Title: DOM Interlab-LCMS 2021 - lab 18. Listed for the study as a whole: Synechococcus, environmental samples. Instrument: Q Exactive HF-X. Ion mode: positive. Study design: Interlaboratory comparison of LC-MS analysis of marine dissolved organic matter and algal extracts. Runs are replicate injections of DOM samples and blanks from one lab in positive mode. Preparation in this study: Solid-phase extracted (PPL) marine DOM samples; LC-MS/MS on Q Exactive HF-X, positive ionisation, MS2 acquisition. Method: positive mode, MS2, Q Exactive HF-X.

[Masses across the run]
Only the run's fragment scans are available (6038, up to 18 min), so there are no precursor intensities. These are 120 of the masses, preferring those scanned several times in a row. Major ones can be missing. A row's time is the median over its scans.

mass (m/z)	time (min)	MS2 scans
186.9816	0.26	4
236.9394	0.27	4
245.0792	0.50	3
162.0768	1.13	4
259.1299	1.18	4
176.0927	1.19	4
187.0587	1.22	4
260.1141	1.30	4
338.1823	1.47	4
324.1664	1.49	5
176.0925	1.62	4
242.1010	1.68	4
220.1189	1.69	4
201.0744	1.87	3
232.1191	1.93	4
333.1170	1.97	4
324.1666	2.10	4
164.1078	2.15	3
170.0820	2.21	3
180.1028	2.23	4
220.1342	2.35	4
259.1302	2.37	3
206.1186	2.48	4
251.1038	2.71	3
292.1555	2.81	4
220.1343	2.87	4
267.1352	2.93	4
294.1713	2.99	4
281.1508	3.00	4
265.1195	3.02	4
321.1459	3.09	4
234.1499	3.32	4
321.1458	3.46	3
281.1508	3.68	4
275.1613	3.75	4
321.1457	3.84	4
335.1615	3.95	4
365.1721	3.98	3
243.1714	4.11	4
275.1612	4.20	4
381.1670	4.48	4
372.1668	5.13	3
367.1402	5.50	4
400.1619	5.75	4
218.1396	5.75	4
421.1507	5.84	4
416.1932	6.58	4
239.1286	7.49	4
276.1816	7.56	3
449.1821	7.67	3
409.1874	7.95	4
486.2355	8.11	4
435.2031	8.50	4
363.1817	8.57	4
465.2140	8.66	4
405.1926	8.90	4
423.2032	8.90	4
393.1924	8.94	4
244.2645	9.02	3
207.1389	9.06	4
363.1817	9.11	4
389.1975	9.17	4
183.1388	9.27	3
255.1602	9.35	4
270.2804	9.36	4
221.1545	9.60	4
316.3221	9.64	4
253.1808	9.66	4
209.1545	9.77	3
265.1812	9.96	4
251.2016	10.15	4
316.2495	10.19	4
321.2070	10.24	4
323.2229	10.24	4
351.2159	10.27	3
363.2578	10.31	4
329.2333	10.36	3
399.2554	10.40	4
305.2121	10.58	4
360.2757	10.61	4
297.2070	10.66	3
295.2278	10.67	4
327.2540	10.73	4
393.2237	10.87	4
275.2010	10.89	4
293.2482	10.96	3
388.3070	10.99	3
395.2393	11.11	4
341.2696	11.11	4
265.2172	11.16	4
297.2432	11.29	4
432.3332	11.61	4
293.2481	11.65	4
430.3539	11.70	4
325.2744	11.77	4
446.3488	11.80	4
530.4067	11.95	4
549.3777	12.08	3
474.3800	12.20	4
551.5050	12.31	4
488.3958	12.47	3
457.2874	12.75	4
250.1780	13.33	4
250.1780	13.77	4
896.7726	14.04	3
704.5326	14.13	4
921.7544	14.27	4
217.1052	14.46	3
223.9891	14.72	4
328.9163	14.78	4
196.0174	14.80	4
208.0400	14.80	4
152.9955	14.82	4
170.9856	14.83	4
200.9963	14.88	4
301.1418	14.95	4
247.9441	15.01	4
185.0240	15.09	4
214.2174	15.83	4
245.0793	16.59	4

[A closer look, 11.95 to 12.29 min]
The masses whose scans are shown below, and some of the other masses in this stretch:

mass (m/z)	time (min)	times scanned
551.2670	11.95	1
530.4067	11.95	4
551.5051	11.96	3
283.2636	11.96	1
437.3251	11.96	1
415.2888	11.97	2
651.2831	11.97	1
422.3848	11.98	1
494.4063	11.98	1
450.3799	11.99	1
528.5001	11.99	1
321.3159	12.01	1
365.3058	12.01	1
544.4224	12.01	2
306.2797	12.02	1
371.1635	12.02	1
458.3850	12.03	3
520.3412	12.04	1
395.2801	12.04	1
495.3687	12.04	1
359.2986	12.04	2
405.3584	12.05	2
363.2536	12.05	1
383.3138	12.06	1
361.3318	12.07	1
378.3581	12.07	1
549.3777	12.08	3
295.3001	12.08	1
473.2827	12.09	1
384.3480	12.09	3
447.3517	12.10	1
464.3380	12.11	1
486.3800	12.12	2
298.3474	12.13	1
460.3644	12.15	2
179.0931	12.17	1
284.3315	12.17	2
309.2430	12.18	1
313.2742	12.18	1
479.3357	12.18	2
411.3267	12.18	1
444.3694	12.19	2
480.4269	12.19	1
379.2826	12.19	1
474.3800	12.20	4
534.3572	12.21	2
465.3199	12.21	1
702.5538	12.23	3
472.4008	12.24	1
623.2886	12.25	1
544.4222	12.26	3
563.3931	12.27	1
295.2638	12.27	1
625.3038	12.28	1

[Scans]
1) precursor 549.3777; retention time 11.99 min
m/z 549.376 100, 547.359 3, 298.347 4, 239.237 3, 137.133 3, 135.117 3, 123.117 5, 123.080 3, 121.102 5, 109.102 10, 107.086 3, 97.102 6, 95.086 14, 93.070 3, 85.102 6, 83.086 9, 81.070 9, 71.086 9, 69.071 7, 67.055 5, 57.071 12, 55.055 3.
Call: Best ion formula, uncertain: C30H54NaO7+. Another ion of the same compound would help confirm this.
Fragment ions: 55.055 C4H7+; 57.071 C4H9+; 67.055 C5H7+; 69.071 C5H9+; 71.086 C5H11+; 81.070 C6H9+; 83.086 C6H11+; 85.102 C6H13+; 93.070 C7H9+; 95.086 C7H11+; 97.102 C7H13+; 107.086 C8H11+; 109.102 C8H13+; 121.102 C9H13+; 123.080 C8H11O+; 123.117 C9H15+; 135.117 C10H15+; 137.133 C10H17+; 239.237 C16H31O+; 549.376 C30H54NaO7+ precursor

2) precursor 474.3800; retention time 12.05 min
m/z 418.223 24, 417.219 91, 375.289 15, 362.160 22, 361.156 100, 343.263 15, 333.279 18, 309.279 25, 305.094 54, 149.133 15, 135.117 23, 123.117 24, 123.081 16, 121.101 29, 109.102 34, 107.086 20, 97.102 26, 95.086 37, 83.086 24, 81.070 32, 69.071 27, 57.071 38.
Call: C26H52NO6+; most likely C26H48O6 as [M+NH4]+. No structure assigned. This scan alone may not settle the call.
Fragment ions: 57.071 C4H9+; 69.071 C5H9+; 81.070 C6H9+; 83.086 C6H11+; 95.086 C7H11+; 97.102 C7H13+; 107.086 C8H11+; 109.102 C8H13+; 121.101 C9H13+; 123.081 C8H11O+; 123.117 C9H15+; 135.117 C10H15+; 149.133 C11H17+; 309.279 C20H37O2+; 343.263 C23H35O2+; 375.289 C24H39O3+

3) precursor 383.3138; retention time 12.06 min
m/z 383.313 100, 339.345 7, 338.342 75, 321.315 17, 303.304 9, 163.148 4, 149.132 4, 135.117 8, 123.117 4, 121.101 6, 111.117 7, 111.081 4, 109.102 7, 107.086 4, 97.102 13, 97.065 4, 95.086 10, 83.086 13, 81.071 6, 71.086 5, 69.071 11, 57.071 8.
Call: Best ion formula, uncertain: C21H44NaO4+. Another ion of the same compound would help confirm this.
Fragment ions: 57.071 C4H9+; 69.071 C5H9+; 71.086 C5H11+; 81.071 C6H9+; 83.086 C6H11+; 95.086 C7H11+; 97.065 C6H9O+; 97.102 C7H13+; 107.086 C8H11+; 109.102 C8H13+; 111.081 C7H11O+; 111.117 C8H15+; 121.101 C9H13+; 123.117 C9H15+; 135.117 C10H15+; 149.132 C11H17+; 163.148 C12H19+; 321.315 C20H42NaO+ loss of CH2O3; 383.313 C21H44NaO4+ precursor

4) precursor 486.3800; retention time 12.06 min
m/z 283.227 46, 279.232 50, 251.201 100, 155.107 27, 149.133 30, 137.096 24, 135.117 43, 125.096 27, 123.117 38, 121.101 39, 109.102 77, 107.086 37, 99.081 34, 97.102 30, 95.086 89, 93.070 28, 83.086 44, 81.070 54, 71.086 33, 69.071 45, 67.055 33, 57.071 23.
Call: C27H52NO6+; most likely C27H48O6 as [M+NH4]+. No structure assigned.
Fragment ions: 57.071 C4H9+; 67.055 C5H7+; 69.071 C5H9+; 71.086 C5H11+; 81.070 C6H9+; 83.086 C6H11+; 93.070 C7H9+; 95.086 C7H11+; 97.102 C7H13+; 99.081 C6H11O+; 107.086 C8H11+; 109.102 C8H13+; 121.101 C9H13+; 123.117 C9H15+; 125.096 C8H13O+; 135.117 C10H15+; 137.096 C9H13O+; 149.133 C11H17+; 155.107 C9H15O2+; 251.201 C16H27O2+; 279.232 C18H31O2+; 283.227 C17H31O3+

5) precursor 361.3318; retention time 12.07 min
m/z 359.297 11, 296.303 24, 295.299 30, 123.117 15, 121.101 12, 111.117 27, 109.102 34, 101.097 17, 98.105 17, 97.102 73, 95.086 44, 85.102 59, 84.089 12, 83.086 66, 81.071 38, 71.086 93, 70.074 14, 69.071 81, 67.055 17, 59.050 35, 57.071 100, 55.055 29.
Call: Best ion formula, uncertain: C21H45O4+.
Fragment ions: 55.055 C4H7+; 57.071 C4H9+; 59.050 C3H7O+; 67.055 C5H7+; 69.071 C5H9+; 71.086 C5H11+; 81.071 C6H9+; 83.086 C6H11+; 85.102 C6H13+; 95.086 C7H11+; 97.102 C7H13+; 101.097 C6H13O+; 109.102 C8H13+; 111.117 C8H15+; 121.101 C9H13+; 123.117 C9H15+; 295.299 C20H39O+

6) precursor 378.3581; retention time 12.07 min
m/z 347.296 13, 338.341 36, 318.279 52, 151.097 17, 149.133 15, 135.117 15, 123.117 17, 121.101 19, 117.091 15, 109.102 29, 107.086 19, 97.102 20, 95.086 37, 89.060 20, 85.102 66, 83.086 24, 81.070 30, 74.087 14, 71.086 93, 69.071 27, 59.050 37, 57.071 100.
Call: Best ion formula, uncertain: C21H48NO4+. Another ion of the same compound would help confirm this.
Fragment ions: 57.071 C4H9+; 59.050 C3H7O+; 69.071 C5H9+; 71.086 C5H11+; 81.070 C6H9+; 83.086 C6H11+; 85.102 C6H13+; 95.086 C7H11+; 97.102 C7H13+; 107.086 C8H11+; 109.102 C8H13+; 117.091 C6H13O2+; 121.101 C9H13+; 123.117 C9H15+; 135.117 C10H15+; 149.133 C11H17+; 151.097 C6H15O4+

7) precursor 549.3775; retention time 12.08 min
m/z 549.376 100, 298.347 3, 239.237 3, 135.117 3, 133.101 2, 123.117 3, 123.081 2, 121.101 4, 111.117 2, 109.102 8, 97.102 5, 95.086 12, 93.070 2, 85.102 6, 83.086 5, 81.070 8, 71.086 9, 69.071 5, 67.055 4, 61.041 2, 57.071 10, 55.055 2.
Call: Best ion formula, uncertain: C30H54NaO7+. Another ion of the same compound would help confirm this.
Fragment ions: 55.055 C4H7+; 57.071 C4H9+; 67.055 C5H7+; 69.071 C5H9+; 71.086 C5H11+; 81.070 C6H9+; 83.086 C6H11+; 85.102 C6H13+; 93.070 C7H9+; 95.086 C7H11+; 97.102 C7H13+; 109.102 C8H13+; 111.117 C8H15+; 121.101 C9H13+; 123.081 C8H11O+; 123.117 C9H15+; 133.101 C10H13+; 135.117 C10H15+; 239.237 C16H31O+; 549.376 C30H54NaO7+ precursor

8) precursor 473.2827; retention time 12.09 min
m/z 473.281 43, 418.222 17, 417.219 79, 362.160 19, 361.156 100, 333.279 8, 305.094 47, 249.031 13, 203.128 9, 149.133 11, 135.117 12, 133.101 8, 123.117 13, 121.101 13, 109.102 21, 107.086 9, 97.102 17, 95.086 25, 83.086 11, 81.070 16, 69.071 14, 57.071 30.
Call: C28H42O4P+; most likely C28H41O4P as [M+H]+. No structure assigned.
Fragment ions: 57.071 C4H9+; 69.071 C5H9+; 81.070 C6H9+; 83.086 C6H11+; 95.086 C7H11+; 97.102 C7H13+; 107.086 C8H11+; 109.102 C8H13+; 121.101 C9H13+; 123.117 C9H15+; 133.101 C10H13+; 135.117 C10H15+; 149.133 C11H17+; 249.031 C12H10O4P+; 305.094 C16H18O4P+; 361.156 C20H26O4P+; 417.219 C24H34O4P+ loss of C4H8; 473.281 C28H42O4P+ precursor
Candidates for C28H41O4P [M+H]+, with the chance of each: CC(C)(C)c1cc2c(c(C(C)(C)C)c1)OP(=O)(O)Oc1c-2cc(C(C)(C)C)cc1C(C)(C)C: 0.11; none of these: 0.89

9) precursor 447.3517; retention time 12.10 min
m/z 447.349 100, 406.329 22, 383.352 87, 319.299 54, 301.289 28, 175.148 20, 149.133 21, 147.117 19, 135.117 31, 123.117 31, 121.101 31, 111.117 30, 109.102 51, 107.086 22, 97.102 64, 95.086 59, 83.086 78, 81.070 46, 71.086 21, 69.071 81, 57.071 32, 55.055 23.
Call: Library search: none. Tentative formulas, best first: C25H51O4S+, score 0.30. By mass alone: 149.133 C11H17+, 147.117 C11H15+, 135.117 C10H15+, 123.117 C9H15+, 121.101 C9H13+, 111.117 C8H15+, 109.102 C8H13+, 107.086 C8H11+, 97.102 C7H13+, 95.086 C7H11+, 83.086 C6H11+, 81.070 C6H9+, 71.086 C5H11+, 69.071 C5H9+, 57.071 C4H9+, 55.055 C4H7+.

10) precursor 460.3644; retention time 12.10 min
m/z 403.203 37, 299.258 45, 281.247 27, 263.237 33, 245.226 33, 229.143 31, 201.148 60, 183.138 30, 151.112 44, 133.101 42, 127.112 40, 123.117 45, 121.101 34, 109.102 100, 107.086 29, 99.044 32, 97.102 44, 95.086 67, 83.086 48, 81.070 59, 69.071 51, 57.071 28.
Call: C25H50NO6+; most likely C25H46O6 as [M+NH4]+. No structure assigned.
Fragment ions: 57.071 C4H9+; 69.071 C5H9+; 81.070 C6H9+; 83.086 C6H11+; 95.086 C7H11+; 97.102 C7H13+; 99.044 C5H7O2+; 107.086 C8H11+; 109.102 C8H13+; 121.101 C9H13+; 123.117 C9H15+; 127.112 C8H15O+; 133.101 C10H13+; 151.112 C10H15O+; 183.138 C11H19O2+; 201.148 C11H21O3+; 229.143 C12H21O4+; 245.226 C18H29+; 281.247 C18H33O2+; 299.258 C18H35O3+

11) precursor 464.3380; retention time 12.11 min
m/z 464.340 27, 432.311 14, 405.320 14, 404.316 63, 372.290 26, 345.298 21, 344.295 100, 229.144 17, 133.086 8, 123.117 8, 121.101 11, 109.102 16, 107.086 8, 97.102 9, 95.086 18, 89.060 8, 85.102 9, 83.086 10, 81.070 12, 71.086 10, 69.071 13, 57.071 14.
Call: C27H46NO5+; most likely C27H45NO5 as [M+H]+. No structure assigned.
Fragment ions: 57.071 C4H9+; 69.071 C5H9+; 71.086 C5H11+; 81.070 C6H9+; 83.086 C6H11+; 85.102 C6H13+; 95.086 C7H11+; 97.102 C7H13+; 107.086 C8H11+; 109.102 C8H13+; 121.101 C9H13+; 123.117 C9H15+; 229.144 C12H21O4+; 344.295 C23H38NO+; 372.290 C24H38NO2+ loss of C3H8O3; 404.316 C25H42NO3+ loss of C2H4O2; 432.311 C26H42NO4+ loss of CH4O; 464.340 C27H46NO5+ precursor

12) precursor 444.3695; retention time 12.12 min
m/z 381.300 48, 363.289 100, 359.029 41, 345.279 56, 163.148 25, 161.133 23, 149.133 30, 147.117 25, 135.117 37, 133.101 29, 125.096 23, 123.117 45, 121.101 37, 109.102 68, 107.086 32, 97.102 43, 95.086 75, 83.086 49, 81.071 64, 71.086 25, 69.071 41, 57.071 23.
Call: C25H50NO5+; most likely C25H46O5 as [M+NH4]+. No structure assigned.
Fragment ions: 57.071 C4H9+; 69.071 C5H9+; 71.086 C5H11+; 81.071 C6H9+; 83.086 C6H11+; 95.086 C7H11+; 97.102 C7H13+; 107.086 C8H11+; 109.102 C8H13+; 121.101 C9H13+; 123.117 C9H15+; 125.096 C8H13O+; 133.101 C10H13+; 135.117 C10H15+; 147.117 C11H15+; 149.133 C11H17+; 161.133 C12H17+; 163.148 C12H19+; 345.279 C23H37O2+; 363.289 C23H39O3+; 381.300 C23H41O4+

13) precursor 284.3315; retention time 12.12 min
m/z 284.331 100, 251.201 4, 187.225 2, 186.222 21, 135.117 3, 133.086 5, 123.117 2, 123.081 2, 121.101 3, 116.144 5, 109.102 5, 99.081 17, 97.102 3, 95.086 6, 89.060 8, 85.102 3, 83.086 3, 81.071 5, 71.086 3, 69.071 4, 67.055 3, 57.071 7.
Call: Best ion formula, uncertain: C19H42N+. This scan alone may not settle the call.

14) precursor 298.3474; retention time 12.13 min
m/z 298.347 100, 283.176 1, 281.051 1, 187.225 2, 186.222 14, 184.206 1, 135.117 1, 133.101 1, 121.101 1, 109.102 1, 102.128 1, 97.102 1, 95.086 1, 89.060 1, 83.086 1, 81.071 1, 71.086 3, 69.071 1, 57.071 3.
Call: Composition C20H44N+; not identified further. Likely class: Organonitrogen compounds.
Fragment ions: 57.071 C4H9+; 69.071 C5H9+; 71.086 C5H11+; 83.086 C6H11+; 97.102 C7H13+; 102.128 C6H16N+; 184.206 C12H26N+; 186.222 C12H28N+; 298.347 C20H44N+ precursor

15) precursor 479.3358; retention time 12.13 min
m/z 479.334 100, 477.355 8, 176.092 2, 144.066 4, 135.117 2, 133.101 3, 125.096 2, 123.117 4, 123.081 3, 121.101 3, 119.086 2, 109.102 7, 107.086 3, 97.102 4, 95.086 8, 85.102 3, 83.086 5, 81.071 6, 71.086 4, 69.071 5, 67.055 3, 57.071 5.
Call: Elutes with scan 2, and the two masses fit one molecule, C26H48O6, as [M+NH4]+ there and [M+Na]+ here. The ion is then C26H48NaO6+.
Fragment ions: 57.071 C4H9+; 67.055 C5H7+; 69.071 C5H9+; 71.086 C5H11+; 81.071 C6H9+; 83.086 C6H11+; 85.102 C6H13+; 95.086 C7H11+; 97.102 C7H13+; 107.086 C8H11+; 109.102 C8H13+; 119.086 C9H11+; 121.101 C9H13+; 123.081 C8H11O+; 123.117 C9H15+; 125.096 C8H13O+; 133.101 C10H13+; 135.117 C10H15+; 479.334 C26H48NaO6+ precursor

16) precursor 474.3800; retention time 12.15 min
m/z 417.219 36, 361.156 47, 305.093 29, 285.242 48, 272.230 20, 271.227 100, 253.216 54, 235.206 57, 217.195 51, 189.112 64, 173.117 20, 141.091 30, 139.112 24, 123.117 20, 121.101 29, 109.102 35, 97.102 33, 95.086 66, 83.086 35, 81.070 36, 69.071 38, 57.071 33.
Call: C26H52NO6+; most likely C26H48O6 as [M+NH4]+. No structure assigned.
Fragment ions: 57.071 C4H9+; 69.071 C5H9+; 81.070 C6H9+; 83.086 C6H11+; 95.086 C7H11+; 97.102 C7H13+; 109.102 C8H13+; 121.101 C9H13+; 123.117 C9H15+; 139.112 C9H15O+; 141.091 C8H13O2+; 173.117 C9H17O3+; 189.112 C9H17O4+; 217.195 C16H25+; 235.206 C16H27O+; 253.216 C16H29O2+; 271.227 C16H31O3+; 285.242 C17H33O3+

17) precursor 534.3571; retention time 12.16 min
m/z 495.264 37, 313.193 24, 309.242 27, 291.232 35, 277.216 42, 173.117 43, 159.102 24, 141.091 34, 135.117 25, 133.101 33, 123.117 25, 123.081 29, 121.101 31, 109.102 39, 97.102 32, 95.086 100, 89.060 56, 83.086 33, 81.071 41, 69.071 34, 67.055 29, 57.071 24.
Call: Tentatively the lipid LPE 22:2 (C27H52NO7P, [M+H]+).
Fragment ions: 57.071 C4H9+; 67.055 C5H7+; 69.071 C5H9+; 81.071 C6H9+; 83.086 C6H11+; 95.086 C7H11+; 97.102 C7H13+; 109.102 C8H13+; 121.101 C9H13+; 123.081 C8H11O+; 123.117 C9H15+; 133.101 C10H13+; 135.117 C10H15+; 141.091 C8H13O2+; 159.102 C8H15O3+; 173.117 C9H17O3+; 277.216 C18H29O2+; 291.232 C19H31O2+; 309.242 C19H33O3+; 313.193 C17H30O3P+

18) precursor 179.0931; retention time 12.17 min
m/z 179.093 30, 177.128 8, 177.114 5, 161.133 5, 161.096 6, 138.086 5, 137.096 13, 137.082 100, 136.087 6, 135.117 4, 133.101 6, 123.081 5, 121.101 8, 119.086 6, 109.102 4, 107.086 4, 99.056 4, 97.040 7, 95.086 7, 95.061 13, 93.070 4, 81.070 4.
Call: Best ion formula, uncertain: C8H11N4O+.
Fragment ions: 81.070 C6H9+ loss of C2H2N4O; 95.061 C5H7N2+ loss of C3H4N2O; 97.040 C4H5N2O+ loss of C4H6N2; 99.056 C4H7N2O+ loss of C4H4N2; 136.087 C7H10N3+ loss of HNCO; 137.082 C6H9N4+ loss of C2H2O; 137.096 C7H11N3+•; 179.093 C8H11N4O+ precursor

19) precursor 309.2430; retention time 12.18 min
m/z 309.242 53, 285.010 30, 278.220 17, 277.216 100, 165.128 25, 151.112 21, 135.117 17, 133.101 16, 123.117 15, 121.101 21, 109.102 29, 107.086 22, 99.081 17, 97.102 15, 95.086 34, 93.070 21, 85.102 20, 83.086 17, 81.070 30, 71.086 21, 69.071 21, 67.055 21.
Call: Composition C19H33O3+; not identified further. Likely class: Fatty Acyls.
Fragment ions: 67.055 C5H7+; 69.071 C5H9+; 71.086 C5H11+; 81.070 C6H9+; 83.086 C6H11+; 85.102 C6H13+; 93.070 C7H9+; 95.086 C7H11+; 97.102 C7H13+; 99.081 C6H11O+; 107.086 C8H11+; 109.102 C8H13+; 121.101 C9H13+; 123.117 C9H15+; 133.101 C10H13+; 135.117 C10H15+; 151.112 C10H15O+; 165.128 C11H17O+; 277.216 C18H29O2+ loss of CH4O; 309.242 C19H33O3+ precursor

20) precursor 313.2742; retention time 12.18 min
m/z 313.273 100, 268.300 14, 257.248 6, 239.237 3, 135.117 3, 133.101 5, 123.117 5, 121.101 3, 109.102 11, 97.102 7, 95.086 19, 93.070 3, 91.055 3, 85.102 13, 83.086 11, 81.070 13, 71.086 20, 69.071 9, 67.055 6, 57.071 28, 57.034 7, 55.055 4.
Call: Composition C19H37O3+; not identified further. Likely class: Glycerolipids.
Fragment ions: 55.055 C4H7+; 57.034 C3H5O+; 57.071 C4H9+; 67.055 C5H7+; 69.071 C5H9+; 71.086 C5H11+; 81.070 C6H9+; 83.086 C6H11+; 85.102 C6H13+; 91.055 C7H7+; 93.070 C7H9+; 95.086 C7H11+; 97.102 C7H13+; 109.102 C8H13+; 121.101 C9H13+; 123.117 C9H15+; 133.101 C10H13+; 135.117 C10H15+; 239.237 C16H31O+ loss of C3H6O2; 257.248 C16H33O2+ loss of C3H4O; 313.273 C19H37O3+ precursor

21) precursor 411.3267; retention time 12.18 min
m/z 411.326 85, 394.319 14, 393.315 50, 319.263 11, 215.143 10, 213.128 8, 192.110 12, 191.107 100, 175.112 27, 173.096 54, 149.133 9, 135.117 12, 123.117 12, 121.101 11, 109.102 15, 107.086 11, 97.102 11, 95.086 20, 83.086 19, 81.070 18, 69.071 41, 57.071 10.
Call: Best ion formula, uncertain: C28H43O2+. This scan alone may not settle the call.
Fragment ions: 57.071 C4H9+; 69.071 C5H9+; 81.070 C6H9+; 83.086 C6H11+; 95.086 C7H11+; 97.102 C7H13+; 107.086 C8H11+; 109.102 C8H13+; 121.101 C9H13+; 123.117 C9H15+; 135.117 C10H15+; 149.133 C11H17+; 173.096 C12H13O+; 175.112 C12H15O+; 191.107 C12H15O2+; 213.128 C15H17O+; 215.143 C15H19O+; 319.263 C21H35O2+ loss of C7H8; 393.315 C28H41O+ loss of H2O; 411.326 C28H43O2+ precursor
Candidates, with the chance of each: C=C(CCC(C)C1CCC2C3=C(CCC21C)C1(C)CCC(O)CC1=CC3=O)C(C)C as [M+H]+ (in silico): 0.07; Ergosterol peroxide, CC(C)C(C)C=CC(C)C1CCC2C1(C)CCC1C23C=CC2(CC(O)CCC12C)OO3 as [M+H-H2O]+: 0.03; none of these: 0.90

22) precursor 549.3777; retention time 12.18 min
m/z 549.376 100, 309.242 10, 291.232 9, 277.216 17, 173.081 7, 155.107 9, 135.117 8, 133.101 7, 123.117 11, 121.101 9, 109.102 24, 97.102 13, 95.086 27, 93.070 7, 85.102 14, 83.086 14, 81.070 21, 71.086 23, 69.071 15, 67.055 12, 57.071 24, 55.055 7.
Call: Best ion formula, uncertain: C30H54NaO7+. Another ion of the same compound would help confirm this.
Fragment ions: 55.055 C4H7+; 57.071 C4H9+; 67.055 C5H7+; 69.071 C5H9+; 71.086 C5H11+; 81.070 C6H9+; 83.086 C6H11+; 85.102 C6H13+; 93.070 C7H9+; 95.086 C7H11+; 97.102 C7H13+; 109.102 C8H13+; 121.101 C9H13+; 123.117 C9H15+; 133.101 C10H13+; 135.117 C10H15+; 155.107 C9H15O2+; 173.081 C8H13O4+; 277.216 C18H29O2+; 291.232 C19H31O2+; 549.376 C30H54NaO7+ precursor

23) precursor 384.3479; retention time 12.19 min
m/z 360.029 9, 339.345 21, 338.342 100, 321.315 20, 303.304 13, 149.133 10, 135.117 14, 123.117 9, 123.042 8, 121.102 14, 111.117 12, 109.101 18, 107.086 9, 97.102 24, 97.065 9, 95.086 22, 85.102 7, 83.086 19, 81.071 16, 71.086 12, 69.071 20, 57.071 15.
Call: C23H46NO3+; most likely C23H45NO3 as [M+H]+. No structure assigned.
Fragment ions: 57.071 C4H9+; 69.071 C5H9+; 71.086 C5H11+; 81.071 C6H9+; 83.086 C6H11+; 85.102 C6H13+; 95.086 C7H11+; 97.065 C6H9O+; 97.102 C7H13+; 107.086 C8H11+; 109.101 C8H13+; 111.117 C8H15+; 121.102 C9H13+; 123.117 C9H15+; 135.117 C10H15+; 149.133 C11H17+; 303.304 C22H39+; 321.315 C22H41O+ loss of CH5NO2; 338.342 C22H44NO+ loss of CH2O2
Candidates for C23H45NO3 [M+H]+, with the chance of each: 23-amino-23-oxotricosanoic acid, NC(=O)CCCCCCCCCCCCCCCCCCCCCC(=O)O: 0.09; 2-amino-8-oxotricosanoic acid, CCCCCCCCCCCCCCCC(=O)CCCCCC(N)C(=O)O: 0.05; none of these: 0.86

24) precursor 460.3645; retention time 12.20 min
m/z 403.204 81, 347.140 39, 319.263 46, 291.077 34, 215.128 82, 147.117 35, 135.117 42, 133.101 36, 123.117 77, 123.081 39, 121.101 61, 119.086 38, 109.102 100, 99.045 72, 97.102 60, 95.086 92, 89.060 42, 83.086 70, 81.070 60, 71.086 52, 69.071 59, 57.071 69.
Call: C25H50NO6+; most likely C25H46O6 as [M+NH4]+. No structure assigned. This scan alone may not settle the call.
Fragment ions: 57.071 C4H9+; 69.071 C5H9+; 71.086 C5H11+; 81.070 C6H9+; 83.086 C6H11+; 95.086 C7H11+; 97.102 C7H13+; 99.045 C5H7O2+; 109.102 C8H13+; 119.086 C9H11+; 121.101 C9H13+; 123.081 C8H11O+; 123.117 C9H15+; 133.101 C10H13+; 135.117 C10H15+; 147.117 C11H15+; 215.128 C11H19O4+

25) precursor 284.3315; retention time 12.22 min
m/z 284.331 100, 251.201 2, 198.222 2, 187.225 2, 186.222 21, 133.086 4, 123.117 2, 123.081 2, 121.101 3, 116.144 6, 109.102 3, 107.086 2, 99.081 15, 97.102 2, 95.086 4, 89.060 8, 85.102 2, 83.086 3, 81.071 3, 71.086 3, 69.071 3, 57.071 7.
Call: Best ion formula, uncertain: C19H42N+. This scan alone may not settle the call.
Fragment ions: 57.071 C4H9+; 69.071 C5H9+; 71.086 C5H11+; 83.086 C6H11+; 85.102 C6H13+; 97.102 C7H13+; 116.144 C7H18N+; 186.222 C12H28N+ loss of C7H14; 198.222 C13H28N+ loss of C6H14; 284.331 C19H42N+ precursor

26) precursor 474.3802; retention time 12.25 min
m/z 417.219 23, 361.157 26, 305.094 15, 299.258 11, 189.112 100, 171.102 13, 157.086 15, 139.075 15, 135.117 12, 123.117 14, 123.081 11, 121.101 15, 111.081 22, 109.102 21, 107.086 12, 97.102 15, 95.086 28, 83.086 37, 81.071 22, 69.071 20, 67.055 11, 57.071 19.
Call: C26H52NO6+; most likely C26H48O6 as [M+NH4]+. No structure assigned.
Fragment ions: 57.071 C4H9+; 67.055 C5H7+; 69.071 C5H9+; 81.071 C6H9+; 83.086 C6H11+; 95.086 C7H11+; 97.102 C7H13+; 107.086 C8H11+; 109.102 C8H13+; 111.081 C7H11O+; 121.101 C9H13+; 123.081 C8H11O+; 123.117 C9H15+; 135.117 C10H15+; 139.075 C8H11O2+; 157.086 C8H13O3+; 171.102 C9H15O3+; 189.112 C9H17O4+; 299.258 C18H35O3+

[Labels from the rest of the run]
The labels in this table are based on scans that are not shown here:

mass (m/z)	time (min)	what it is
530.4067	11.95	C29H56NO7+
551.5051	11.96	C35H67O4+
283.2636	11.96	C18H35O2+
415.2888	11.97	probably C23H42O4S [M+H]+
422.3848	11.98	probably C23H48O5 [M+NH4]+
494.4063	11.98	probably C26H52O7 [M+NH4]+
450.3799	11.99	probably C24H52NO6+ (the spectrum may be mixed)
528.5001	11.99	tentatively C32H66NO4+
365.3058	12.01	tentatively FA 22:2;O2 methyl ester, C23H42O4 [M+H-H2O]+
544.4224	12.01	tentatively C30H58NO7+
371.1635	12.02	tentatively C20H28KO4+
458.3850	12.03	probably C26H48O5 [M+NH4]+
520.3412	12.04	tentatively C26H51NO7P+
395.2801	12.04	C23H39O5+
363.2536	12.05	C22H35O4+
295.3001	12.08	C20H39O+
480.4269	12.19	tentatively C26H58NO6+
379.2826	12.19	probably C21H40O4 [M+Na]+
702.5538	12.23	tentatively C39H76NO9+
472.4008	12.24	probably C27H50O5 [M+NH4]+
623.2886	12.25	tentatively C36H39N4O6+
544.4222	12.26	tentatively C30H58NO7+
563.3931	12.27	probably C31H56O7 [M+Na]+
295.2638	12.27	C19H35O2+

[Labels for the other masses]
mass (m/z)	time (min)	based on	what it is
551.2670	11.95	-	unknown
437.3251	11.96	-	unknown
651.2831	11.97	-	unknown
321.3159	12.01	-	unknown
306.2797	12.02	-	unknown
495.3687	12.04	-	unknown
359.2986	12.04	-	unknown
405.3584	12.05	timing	probably [M+H]+ of the molecule that gives 422.3848 (C23H48O5)
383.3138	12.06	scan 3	tentatively C21H44NaO4+
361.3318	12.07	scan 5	tentatively C21H45O4+
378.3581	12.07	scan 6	tentatively C21H48NO4+
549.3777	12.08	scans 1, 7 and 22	tentatively C30H54NaO7+
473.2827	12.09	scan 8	probably C28H41O4P [M+H]+
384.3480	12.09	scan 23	probably C23H45NO3 [M+H]+
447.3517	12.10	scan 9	unknown
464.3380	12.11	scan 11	probably C27H45NO5 [M+H]+
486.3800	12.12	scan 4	probably C27H48O6 [M+NH4]+
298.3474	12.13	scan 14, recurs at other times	C20H44N+ (perhaps background, or a peak's tail)
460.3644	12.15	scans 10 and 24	probably C25H46O6 [M+NH4]+
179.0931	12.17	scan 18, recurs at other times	tentatively C8H11N4O+ (perhaps background, or a peak's tail)
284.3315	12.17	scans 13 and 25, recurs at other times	tentatively C19H42N+ (perhaps background, or a peak's tail)
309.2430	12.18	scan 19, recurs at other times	C19H33O3+ (perhaps background, or a peak's tail)
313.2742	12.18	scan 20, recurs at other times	C19H37O3+ (perhaps background, or a peak's tail)
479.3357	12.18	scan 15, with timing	probably [M+Na]+ of the molecule that gives 474.3800 (C26H48O6)
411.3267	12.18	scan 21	tentatively C28H43O2+
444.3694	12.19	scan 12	probably C25H46O5 [M+NH4]+
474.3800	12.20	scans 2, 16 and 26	probably C26H48O6 [M+NH4]+
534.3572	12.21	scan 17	tentatively LPE 22:2, C27H52NO7P [M+H]+
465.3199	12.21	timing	probably [M+Na]+ of the molecule that gives 460.3644 (C25H46O6)
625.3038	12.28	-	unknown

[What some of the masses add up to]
- At 11.98 min, 2 masses probably come from one molecule, C23H48O5: 422.3848 [M+NH4]+ and 405.3584 [M+H]+.
- At 12.15 min, 2 masses probably come from one molecule, C25H46O6: 460.3644 [M+NH4]+ and 465.3199 [M+Na]+.
- At 12.20 min, 2 masses probably come from one molecule, C26H48O6: 474.3800 [M+NH4]+ and 479.3357 [M+Na]+.